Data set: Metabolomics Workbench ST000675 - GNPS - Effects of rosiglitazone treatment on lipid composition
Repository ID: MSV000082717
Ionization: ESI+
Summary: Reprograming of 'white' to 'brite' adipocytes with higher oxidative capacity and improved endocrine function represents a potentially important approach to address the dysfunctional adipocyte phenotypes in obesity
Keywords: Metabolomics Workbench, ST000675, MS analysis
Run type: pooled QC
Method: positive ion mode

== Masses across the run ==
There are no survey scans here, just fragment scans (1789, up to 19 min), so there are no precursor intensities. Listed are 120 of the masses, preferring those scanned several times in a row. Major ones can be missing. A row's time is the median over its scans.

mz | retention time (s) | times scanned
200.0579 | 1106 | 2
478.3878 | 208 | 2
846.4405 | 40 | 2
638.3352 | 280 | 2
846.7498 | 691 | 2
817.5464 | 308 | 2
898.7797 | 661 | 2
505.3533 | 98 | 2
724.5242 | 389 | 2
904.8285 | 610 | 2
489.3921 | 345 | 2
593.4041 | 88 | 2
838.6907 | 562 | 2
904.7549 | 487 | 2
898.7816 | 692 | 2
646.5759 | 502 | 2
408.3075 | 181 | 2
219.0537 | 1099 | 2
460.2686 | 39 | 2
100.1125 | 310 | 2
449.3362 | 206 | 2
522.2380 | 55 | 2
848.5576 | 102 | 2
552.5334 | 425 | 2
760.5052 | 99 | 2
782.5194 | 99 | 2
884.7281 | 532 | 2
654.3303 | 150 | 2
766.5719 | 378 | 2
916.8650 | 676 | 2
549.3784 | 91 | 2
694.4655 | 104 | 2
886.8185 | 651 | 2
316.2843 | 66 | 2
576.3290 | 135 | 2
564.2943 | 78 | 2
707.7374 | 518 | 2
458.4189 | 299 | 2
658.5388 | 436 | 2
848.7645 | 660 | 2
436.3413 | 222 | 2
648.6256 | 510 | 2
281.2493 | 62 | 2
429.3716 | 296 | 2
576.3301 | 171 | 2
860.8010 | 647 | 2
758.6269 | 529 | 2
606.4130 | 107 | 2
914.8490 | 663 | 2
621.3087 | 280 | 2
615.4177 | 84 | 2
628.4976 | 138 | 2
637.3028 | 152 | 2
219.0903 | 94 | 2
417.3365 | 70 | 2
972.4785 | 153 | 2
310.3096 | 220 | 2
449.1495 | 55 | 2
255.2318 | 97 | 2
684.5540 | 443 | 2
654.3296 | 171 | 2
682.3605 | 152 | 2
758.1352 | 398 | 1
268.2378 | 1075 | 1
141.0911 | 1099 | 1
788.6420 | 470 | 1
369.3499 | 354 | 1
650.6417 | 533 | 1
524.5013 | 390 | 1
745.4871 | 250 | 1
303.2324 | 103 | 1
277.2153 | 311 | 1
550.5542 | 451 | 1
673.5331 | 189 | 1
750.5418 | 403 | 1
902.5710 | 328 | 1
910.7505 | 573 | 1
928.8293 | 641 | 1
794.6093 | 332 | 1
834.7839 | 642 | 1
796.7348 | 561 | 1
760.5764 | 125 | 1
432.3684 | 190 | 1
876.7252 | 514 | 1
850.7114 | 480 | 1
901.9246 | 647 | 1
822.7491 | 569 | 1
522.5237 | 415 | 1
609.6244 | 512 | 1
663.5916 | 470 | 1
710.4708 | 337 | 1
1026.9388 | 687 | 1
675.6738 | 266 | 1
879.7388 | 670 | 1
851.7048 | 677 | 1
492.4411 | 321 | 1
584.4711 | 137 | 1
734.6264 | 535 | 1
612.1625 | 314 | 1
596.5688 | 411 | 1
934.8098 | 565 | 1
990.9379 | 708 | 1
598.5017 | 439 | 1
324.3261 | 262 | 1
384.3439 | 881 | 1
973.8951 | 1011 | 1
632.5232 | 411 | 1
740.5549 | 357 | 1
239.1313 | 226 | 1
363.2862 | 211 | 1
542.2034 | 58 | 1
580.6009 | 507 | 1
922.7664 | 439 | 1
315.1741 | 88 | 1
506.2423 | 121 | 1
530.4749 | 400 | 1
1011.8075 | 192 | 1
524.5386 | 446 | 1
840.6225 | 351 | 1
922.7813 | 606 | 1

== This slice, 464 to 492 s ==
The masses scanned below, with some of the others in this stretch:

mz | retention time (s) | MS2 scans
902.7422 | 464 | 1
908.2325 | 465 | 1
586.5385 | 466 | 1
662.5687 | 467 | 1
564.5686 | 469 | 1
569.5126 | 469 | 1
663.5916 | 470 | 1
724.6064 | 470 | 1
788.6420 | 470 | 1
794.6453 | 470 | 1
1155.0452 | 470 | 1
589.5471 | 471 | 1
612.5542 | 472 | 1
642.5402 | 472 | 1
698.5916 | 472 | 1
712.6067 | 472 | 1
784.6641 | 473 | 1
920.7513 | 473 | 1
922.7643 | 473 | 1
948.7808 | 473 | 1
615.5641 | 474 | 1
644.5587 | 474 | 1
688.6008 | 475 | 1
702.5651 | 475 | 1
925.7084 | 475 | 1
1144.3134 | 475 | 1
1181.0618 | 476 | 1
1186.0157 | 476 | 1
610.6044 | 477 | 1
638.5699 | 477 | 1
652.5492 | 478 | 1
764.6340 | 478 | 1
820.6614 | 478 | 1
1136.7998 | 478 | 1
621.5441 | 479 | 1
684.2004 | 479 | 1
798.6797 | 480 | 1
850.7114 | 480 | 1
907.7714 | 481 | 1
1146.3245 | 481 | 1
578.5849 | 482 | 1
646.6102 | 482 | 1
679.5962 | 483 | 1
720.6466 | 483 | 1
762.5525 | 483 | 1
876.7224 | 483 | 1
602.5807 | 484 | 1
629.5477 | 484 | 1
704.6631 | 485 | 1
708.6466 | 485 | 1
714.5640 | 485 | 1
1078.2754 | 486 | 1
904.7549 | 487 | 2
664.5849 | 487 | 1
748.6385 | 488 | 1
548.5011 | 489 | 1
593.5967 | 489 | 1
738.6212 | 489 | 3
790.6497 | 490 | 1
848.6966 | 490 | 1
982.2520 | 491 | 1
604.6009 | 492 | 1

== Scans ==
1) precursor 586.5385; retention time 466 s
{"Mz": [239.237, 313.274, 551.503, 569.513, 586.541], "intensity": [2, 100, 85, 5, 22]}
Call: [M+NH4]+ of DG 16:0_16:0, C35H68O5 (rule-based lipid annotation). The spectrum gives chain length, not branching or attachment site.
Peak assignments: 313.274 C19H37O3+ | 551.503 C35H67O4+ (H2O + NH3 lost) | 569.513 C35H69O5+ (NH3 lost) | 586.541 precursor

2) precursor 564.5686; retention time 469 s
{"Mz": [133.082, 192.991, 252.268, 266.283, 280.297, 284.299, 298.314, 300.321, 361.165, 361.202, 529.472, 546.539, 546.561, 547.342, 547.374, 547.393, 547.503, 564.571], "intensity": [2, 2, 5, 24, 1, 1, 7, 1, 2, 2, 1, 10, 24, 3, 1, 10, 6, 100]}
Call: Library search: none. Candidate ion formulas, none certain: C37H74NO2+ 0.90. Under C37H74NO2+: assigned ions: 546.561 C37H72NO+, 266.283 C18H36N+, 252.268 C17H34N+. Precursor loses H2O to 546.561.

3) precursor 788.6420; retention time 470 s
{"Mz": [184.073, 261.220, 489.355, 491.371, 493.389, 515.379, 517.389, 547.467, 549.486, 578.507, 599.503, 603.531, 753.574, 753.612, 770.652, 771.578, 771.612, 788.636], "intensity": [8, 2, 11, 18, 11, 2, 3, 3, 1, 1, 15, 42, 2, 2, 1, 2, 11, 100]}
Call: Ion formula probably C48H86NO7+. (p = 0.58).
Peak assignments: 489.355 C30H49O5+ | 491.371 C30H51O5+ | 493.389 C30H53O5+ | 517.389 C32H53O5+ | 599.503 C39H67O4+ | 603.531 C39H71O4+ | 771.612 C48H83O7+ (NH3 lost) | 788.636 precursor

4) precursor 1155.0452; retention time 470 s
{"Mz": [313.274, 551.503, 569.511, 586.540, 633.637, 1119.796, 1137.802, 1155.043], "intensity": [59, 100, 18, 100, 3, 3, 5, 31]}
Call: Elutes with scan 1, and together they fit one molecule, C35H68O5, as [M+NH4]+ there and [2M+NH4]+ here. That would make the ion C70H140NO10+.

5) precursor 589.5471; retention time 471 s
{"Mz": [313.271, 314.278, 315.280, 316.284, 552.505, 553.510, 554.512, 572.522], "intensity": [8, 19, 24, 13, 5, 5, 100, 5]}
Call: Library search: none. Candidate ion formulas, none certain: C34H73N2O5+ 0.66. The first would be C34H69NO5 as [M+NH4]+. Under C34H73N2O5+: assigned ions: 572.522 C34H70NO5+, 554.512 C34H68NO4+, 316.284 C18H38NO3+, 315.280 C21H35N2+. Precursor loses H2O + NH3 to 554.512.

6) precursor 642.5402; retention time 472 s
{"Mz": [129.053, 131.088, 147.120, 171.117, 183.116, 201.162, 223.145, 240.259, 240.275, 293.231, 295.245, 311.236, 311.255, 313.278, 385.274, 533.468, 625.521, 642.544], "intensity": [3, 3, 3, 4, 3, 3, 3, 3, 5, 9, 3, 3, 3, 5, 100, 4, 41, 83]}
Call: Likely formula C41H68O4 ([M+NH4]+, ion C41H72NO4+). (p = 0.95). Likely class: Glycerolipids.
Peak assignments: 385.274 C25H37O3+ | 625.521 C41H69O4+ (NH3 lost) | 642.544 precursor

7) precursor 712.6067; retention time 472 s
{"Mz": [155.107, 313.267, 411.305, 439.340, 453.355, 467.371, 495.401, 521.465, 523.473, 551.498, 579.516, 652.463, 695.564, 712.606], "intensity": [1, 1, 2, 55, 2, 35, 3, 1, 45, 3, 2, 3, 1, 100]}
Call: Ion formula probably C42H82NO7+.
Peak assignments: 439.340 C26H47O5+ | 467.371 C28H51O5+ | 523.473 C33H63O4+ | 712.606 precursor

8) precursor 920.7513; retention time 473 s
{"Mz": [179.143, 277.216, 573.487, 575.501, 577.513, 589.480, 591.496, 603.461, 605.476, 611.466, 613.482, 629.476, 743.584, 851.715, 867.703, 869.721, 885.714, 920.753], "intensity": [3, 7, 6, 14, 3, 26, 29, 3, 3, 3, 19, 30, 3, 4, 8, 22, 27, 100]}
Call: Ion formula probably C55H102NO9+. (p = 0.80). Likely class: Glycerolipids.
Peak assignments: 179.143 C12H19O+ | 277.216 C18H29O2+ | 573.487 C37H65O4+ | 575.501 C37H67O4+ | 589.480 C37H65O5+ | 591.496 C37H67O5+ | 603.461 C37H63O6+ | 605.476 C37H65O6+ | 867.703 C55H95O7+ (2 H2O + NH3 lost) | 885.714 C55H97O8+ (H2O + NH3 lost) | 920.753 precursor

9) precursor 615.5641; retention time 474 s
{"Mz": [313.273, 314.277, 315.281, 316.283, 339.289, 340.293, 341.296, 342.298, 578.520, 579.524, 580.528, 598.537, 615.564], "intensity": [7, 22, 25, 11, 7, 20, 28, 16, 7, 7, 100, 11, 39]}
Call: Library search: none. Candidate ion formulas, none certain: C36H75N2O5+ 0.75. Under C36H75N2O5+: assigned ions: 598.537 C36H72NO5+, 580.528 C36H70NO4+, 315.281 C21H35N2+, 313.273 C19H37O3+. Precursor loses H2O + NH3 to 580.528.

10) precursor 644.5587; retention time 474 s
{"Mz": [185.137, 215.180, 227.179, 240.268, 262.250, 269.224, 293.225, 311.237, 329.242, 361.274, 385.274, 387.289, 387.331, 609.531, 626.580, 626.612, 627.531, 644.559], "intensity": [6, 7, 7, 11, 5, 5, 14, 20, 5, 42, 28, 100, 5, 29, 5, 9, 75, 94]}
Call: Ion formula probably C41H74NO4+.
Peak assignments: 215.180 C16H23+ | 227.179 C17H23+ | 240.268 C16H34N+ | 293.225 C22H29+ | 311.237 C22H31O+ | 361.274 C23H37O3+ | 387.289 C25H39O3+ | 627.531 C41H71O4+ (NH3 lost) | 644.559 precursor

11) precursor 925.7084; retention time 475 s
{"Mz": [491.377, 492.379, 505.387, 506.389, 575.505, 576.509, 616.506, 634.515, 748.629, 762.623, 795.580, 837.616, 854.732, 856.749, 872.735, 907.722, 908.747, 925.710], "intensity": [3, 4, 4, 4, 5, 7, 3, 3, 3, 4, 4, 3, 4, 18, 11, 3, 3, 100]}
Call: Ion formula probably C55H98NaO9+. Another ion of the same compound would help confirm this.

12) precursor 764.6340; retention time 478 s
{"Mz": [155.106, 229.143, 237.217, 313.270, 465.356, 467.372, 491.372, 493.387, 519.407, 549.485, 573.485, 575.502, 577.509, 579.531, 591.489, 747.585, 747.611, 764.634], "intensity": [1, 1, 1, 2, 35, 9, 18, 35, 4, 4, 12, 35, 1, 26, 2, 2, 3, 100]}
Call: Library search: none. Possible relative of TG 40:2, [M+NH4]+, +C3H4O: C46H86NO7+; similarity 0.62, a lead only. No confident formula.

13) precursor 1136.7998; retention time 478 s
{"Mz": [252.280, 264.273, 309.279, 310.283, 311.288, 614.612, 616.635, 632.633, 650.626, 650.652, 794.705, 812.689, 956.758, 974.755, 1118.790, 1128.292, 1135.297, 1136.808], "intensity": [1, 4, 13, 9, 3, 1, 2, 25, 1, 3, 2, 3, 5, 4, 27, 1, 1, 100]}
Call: Likely formula C60H113NO18 ([M+H]+, ion C60H114NO18+). (p = 0.94). Likely class: Sphingolipids.
Candidates for C60H113NO18 [M+H]+, with the chance of each: CCCCCCCCCCCCCC=CC(O)C(COC1OC(CO)C(OC2OC(CO)C(OC3OC(CO)C(O)C(O)C3O)C(O)C2O)C(O)C1O)NC(=O)CCCCCCCCCCCCCCCCCCCCCCC, p=0.08 | CCCCCCCCCCCCCC=CC(O)C(COC1OC(CO)C(O)C(OC2OC(CO)C(O)C(O)C2O)C1OC1OC(CO)C(O)C(O)C1O)NC(=O)CCCCCCCCCCCCCCCCCCCCCCC, p=0.06 | CCCCCCCCCCCCCC=CC(O)C(COC1OC(COC2OC(CO)C(OC3OC(CO)C(O)C(O)C3O)C(O)C2O)C(O)C(O)C1O)NC(=O)CCCCCCCCCCCCCCCCCCCCCCC, p=0.03 | none of these, p=0.83
Peak assignments: 309.279 C20H37O2+ | 632.633 C42H82NO2+ | 974.755 C54H104NO13+ | 1118.790 C60H112NO17+ (H2O lost) | 1136.808 precursor

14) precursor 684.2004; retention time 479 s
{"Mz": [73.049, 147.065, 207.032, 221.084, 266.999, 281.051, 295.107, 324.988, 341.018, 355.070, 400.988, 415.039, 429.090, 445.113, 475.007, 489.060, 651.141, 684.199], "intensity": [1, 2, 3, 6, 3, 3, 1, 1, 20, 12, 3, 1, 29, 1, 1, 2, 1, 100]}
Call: Reads as siloxane background ion. (p = 0.95)

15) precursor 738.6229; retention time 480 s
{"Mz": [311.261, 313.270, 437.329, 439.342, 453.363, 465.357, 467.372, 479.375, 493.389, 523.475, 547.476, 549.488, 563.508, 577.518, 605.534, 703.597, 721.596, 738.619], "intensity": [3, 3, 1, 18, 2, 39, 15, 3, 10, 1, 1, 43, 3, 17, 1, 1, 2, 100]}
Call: Ion formula probably C44H84NO7+.
Peak assignments: 439.342 C26H47O5+ | 465.357 C28H49O5+ | 467.372 C28H51O5+ | 479.375 C29H51O5+ | 493.389 C30H53O5+ | 549.488 C35H65O4+ | 577.518 C37H69O4+ | 738.619 precursor

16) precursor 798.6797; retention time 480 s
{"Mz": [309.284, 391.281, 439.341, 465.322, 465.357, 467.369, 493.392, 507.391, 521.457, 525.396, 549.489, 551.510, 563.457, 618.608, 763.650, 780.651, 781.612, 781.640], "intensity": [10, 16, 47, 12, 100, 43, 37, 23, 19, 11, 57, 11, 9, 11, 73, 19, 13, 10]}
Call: Composition C47H92NO8+; not identified further. This scan alone may not settle the call.

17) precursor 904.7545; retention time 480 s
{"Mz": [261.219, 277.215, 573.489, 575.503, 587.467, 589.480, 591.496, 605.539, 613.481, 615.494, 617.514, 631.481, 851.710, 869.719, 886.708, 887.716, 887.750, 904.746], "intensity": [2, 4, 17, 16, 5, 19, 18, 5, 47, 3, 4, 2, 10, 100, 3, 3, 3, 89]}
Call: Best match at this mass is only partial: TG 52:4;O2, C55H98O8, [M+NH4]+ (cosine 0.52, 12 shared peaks). No confident formula. Precursor loses H2O + NH3 to 869.719.

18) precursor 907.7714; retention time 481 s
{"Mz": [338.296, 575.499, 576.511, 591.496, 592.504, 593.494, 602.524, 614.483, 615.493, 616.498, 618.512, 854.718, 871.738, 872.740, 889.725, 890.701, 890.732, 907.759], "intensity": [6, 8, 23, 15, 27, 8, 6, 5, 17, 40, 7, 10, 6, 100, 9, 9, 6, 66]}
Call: Ion formula probably C55H104NO8+. What was isolated is the M+1 isotope of that ion.

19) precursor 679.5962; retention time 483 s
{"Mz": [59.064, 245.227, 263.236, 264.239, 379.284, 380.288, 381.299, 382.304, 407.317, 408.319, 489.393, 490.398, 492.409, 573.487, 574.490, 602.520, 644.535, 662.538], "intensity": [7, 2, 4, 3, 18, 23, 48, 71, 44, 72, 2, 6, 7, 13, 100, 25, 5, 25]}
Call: Composition C41H79N2O5+; not identified further. Another ion of the same compound would help confirm this.

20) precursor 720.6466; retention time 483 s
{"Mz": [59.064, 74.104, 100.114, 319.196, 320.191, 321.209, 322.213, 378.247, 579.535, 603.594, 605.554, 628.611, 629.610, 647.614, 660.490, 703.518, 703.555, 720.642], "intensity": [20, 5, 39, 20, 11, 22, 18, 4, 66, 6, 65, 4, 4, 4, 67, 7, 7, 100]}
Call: Ion formula probably C45H86NO5+. This scan alone may not settle the call.

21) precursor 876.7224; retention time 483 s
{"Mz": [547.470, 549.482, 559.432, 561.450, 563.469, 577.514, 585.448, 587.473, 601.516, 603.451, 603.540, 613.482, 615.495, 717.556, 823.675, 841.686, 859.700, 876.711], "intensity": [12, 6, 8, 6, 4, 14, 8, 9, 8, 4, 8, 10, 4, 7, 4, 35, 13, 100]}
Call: Ion formula probably C53H98NO8+. (p = 0.85).
Peak assignments: 547.470 C35H63O4+ | 561.450 C35H61O5+ | 563.469 C35H63O5+ | 601.516 C39H69O4+ | 603.451 C36H61NO6+• | 615.495 C39H67O5+ | 717.556 C43H75NO7+• | 841.686 C53H93O7+ (H2O + NH3 lost) | 859.700 C53H95O8+ (NH3 lost)

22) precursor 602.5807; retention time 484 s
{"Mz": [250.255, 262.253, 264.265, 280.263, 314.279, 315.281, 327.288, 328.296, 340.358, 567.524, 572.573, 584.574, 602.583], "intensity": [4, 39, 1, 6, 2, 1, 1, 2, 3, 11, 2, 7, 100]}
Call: Tentatively the lipid Cer 40:2;O2 (C40H77NO3, [M+H-H2O]+). (p = 0.70).
Peak assignments: 262.253 C18H32N+ | 280.263 C18H34NO+ | 340.358 C22H46NO+ | 572.573 C39H74NO+ (CH2O lost) | 584.574 C40H74NO+ (H2O lost) | 602.583 precursor

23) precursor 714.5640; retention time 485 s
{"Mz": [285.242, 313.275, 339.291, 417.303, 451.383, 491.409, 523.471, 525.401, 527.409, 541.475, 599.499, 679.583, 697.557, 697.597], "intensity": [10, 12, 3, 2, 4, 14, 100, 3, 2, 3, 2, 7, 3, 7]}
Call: Ion formula probably C44H76NO6+.
Peak assignments: 285.242 C17H33O3+ | 313.275 C19H37O3+ | 491.409 C31H55O4+ | 523.471 C33H63O4+

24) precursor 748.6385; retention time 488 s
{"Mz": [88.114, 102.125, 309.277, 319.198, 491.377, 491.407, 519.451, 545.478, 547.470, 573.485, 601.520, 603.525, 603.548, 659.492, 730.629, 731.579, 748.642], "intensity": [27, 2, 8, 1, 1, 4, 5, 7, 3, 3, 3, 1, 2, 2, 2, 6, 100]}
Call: Ion formula probably C46H86NO6+. This scan alone may not settle the call.

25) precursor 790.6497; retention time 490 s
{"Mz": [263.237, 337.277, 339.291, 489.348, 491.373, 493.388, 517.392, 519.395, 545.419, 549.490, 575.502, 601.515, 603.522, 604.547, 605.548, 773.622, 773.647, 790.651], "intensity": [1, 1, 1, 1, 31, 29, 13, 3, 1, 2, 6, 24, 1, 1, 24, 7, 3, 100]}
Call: Ion formula probably C48H88NO7+.
Peak assignments: 491.373 C30H51O5+ | 493.388 C30H53O5+ | 545.419 C34H57O5+ | 549.490 C35H65O4+ | 575.502 C37H67O4+ | 601.515 C39H69O4+ | 604.547 C35H74NO6+ | 605.548 C39H73O4+ | 790.651 precursor

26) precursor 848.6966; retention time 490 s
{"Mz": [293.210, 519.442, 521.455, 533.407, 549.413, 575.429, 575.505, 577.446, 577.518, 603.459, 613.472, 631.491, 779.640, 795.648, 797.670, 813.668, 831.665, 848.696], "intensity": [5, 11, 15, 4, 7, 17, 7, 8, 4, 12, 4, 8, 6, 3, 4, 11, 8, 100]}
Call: Ion formula probably C51H94NO8+. (p = 0.70).
Peak assignments: 293.210 C18H29O3+ | 519.442 C33H59O4+ | 521.455 C33H61O4+ | 549.413 C33H57O6+ | 575.429 C35H59O6+ | 575.505 C37H67O4+ | 577.446 C35H61O6+ | 577.518 C37H69O4+ | 603.459 C37H63O6+ | 631.491 C39H67O6+ | 779.640 C47H87O8+ (C4H7N lost) | 795.648 C51H87O6+ (2 H2O + NH3 lost) | 848.696 precursor

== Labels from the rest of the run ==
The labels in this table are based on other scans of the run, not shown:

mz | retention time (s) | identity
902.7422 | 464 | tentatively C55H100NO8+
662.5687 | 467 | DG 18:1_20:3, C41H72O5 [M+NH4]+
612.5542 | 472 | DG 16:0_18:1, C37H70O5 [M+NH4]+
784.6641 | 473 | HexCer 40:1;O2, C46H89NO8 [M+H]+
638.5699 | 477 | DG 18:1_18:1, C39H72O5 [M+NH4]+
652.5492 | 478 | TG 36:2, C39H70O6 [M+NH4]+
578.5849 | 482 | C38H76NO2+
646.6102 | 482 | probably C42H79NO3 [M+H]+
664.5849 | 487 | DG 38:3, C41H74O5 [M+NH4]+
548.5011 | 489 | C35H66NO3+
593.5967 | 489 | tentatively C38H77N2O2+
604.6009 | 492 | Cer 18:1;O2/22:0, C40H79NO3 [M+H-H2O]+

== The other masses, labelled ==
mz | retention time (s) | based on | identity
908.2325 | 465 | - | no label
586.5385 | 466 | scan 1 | DG 16:0_16:0, C35H68O5 [M+NH4]+
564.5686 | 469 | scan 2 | no label
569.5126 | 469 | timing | probably [M+H]+ of the molecule that gives 586.5385 (DG 16:0_16:0)
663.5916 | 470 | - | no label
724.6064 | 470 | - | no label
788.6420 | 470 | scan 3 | tentatively C48H86NO7+
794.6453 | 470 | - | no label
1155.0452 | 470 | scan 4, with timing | probably [2M+NH4]+ of the molecule that gives 586.5385 (DG 16:0_16:0)
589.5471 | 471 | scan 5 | no label
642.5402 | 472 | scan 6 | probably C41H68O4 [M+NH4]+
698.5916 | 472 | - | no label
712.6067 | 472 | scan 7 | tentatively C42H82NO7+
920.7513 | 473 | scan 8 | tentatively C55H102NO9+
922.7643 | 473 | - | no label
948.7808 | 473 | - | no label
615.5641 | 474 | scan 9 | no label
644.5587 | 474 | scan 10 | tentatively C41H74NO4+
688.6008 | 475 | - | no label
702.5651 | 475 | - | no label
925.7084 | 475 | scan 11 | tentatively C55H98NaO9+
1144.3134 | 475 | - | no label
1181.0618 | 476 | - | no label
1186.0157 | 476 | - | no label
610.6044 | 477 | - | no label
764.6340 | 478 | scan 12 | no label
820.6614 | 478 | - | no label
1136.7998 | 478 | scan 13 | probably C60H113NO18 [M+H]+
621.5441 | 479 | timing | probably [M+H]+ of the molecule that gives 638.5699 (DG 18:1_18:1)
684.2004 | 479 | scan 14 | probably a siloxane background ion
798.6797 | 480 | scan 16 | probably C47H92NO8+
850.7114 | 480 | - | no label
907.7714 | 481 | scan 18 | perhaps an isotope peak of C55H104NO8+
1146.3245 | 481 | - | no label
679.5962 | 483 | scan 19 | probably C41H79N2O5+
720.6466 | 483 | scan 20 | tentatively C45H86NO5+
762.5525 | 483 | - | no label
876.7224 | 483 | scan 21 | tentatively C53H98NO8+
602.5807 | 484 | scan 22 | tentatively Cer 40:2;O2, C40H77NO3 [M+H-H2O]+
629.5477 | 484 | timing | probably [M+H-H2O]+ of the molecule that gives 664.5849 (DG 38:3)
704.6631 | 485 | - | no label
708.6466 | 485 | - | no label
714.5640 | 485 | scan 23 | tentatively C44H76NO6+
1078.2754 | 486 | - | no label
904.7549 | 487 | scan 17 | no label
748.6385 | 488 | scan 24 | tentatively C46H86NO6+
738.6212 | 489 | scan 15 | tentatively C44H84NO7+
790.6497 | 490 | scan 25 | tentatively C48H88NO7+
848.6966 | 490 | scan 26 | tentatively C51H94NO8+
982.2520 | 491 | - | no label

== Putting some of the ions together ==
- At 466 s, 3 masses probably come from one molecule, DG 16:0_16:0 (C35H68O5): 586.5385 [M+NH4]+, 569.5126 [M+H]+ and 1155.0452 [2M+NH4]+.
- At 477 s, 2 masses probably come from one molecule, DG 18:1_18:1 (C39H72O5): 638.5699 [M+NH4]+ and 621.5441 [M+H]+.
- At 487 s, 2 masses probably come from one molecule, DG 38:3 (C41H74O5): 664.5849 [M+NH4]+ and 629.5477 [M+H-H2O]+.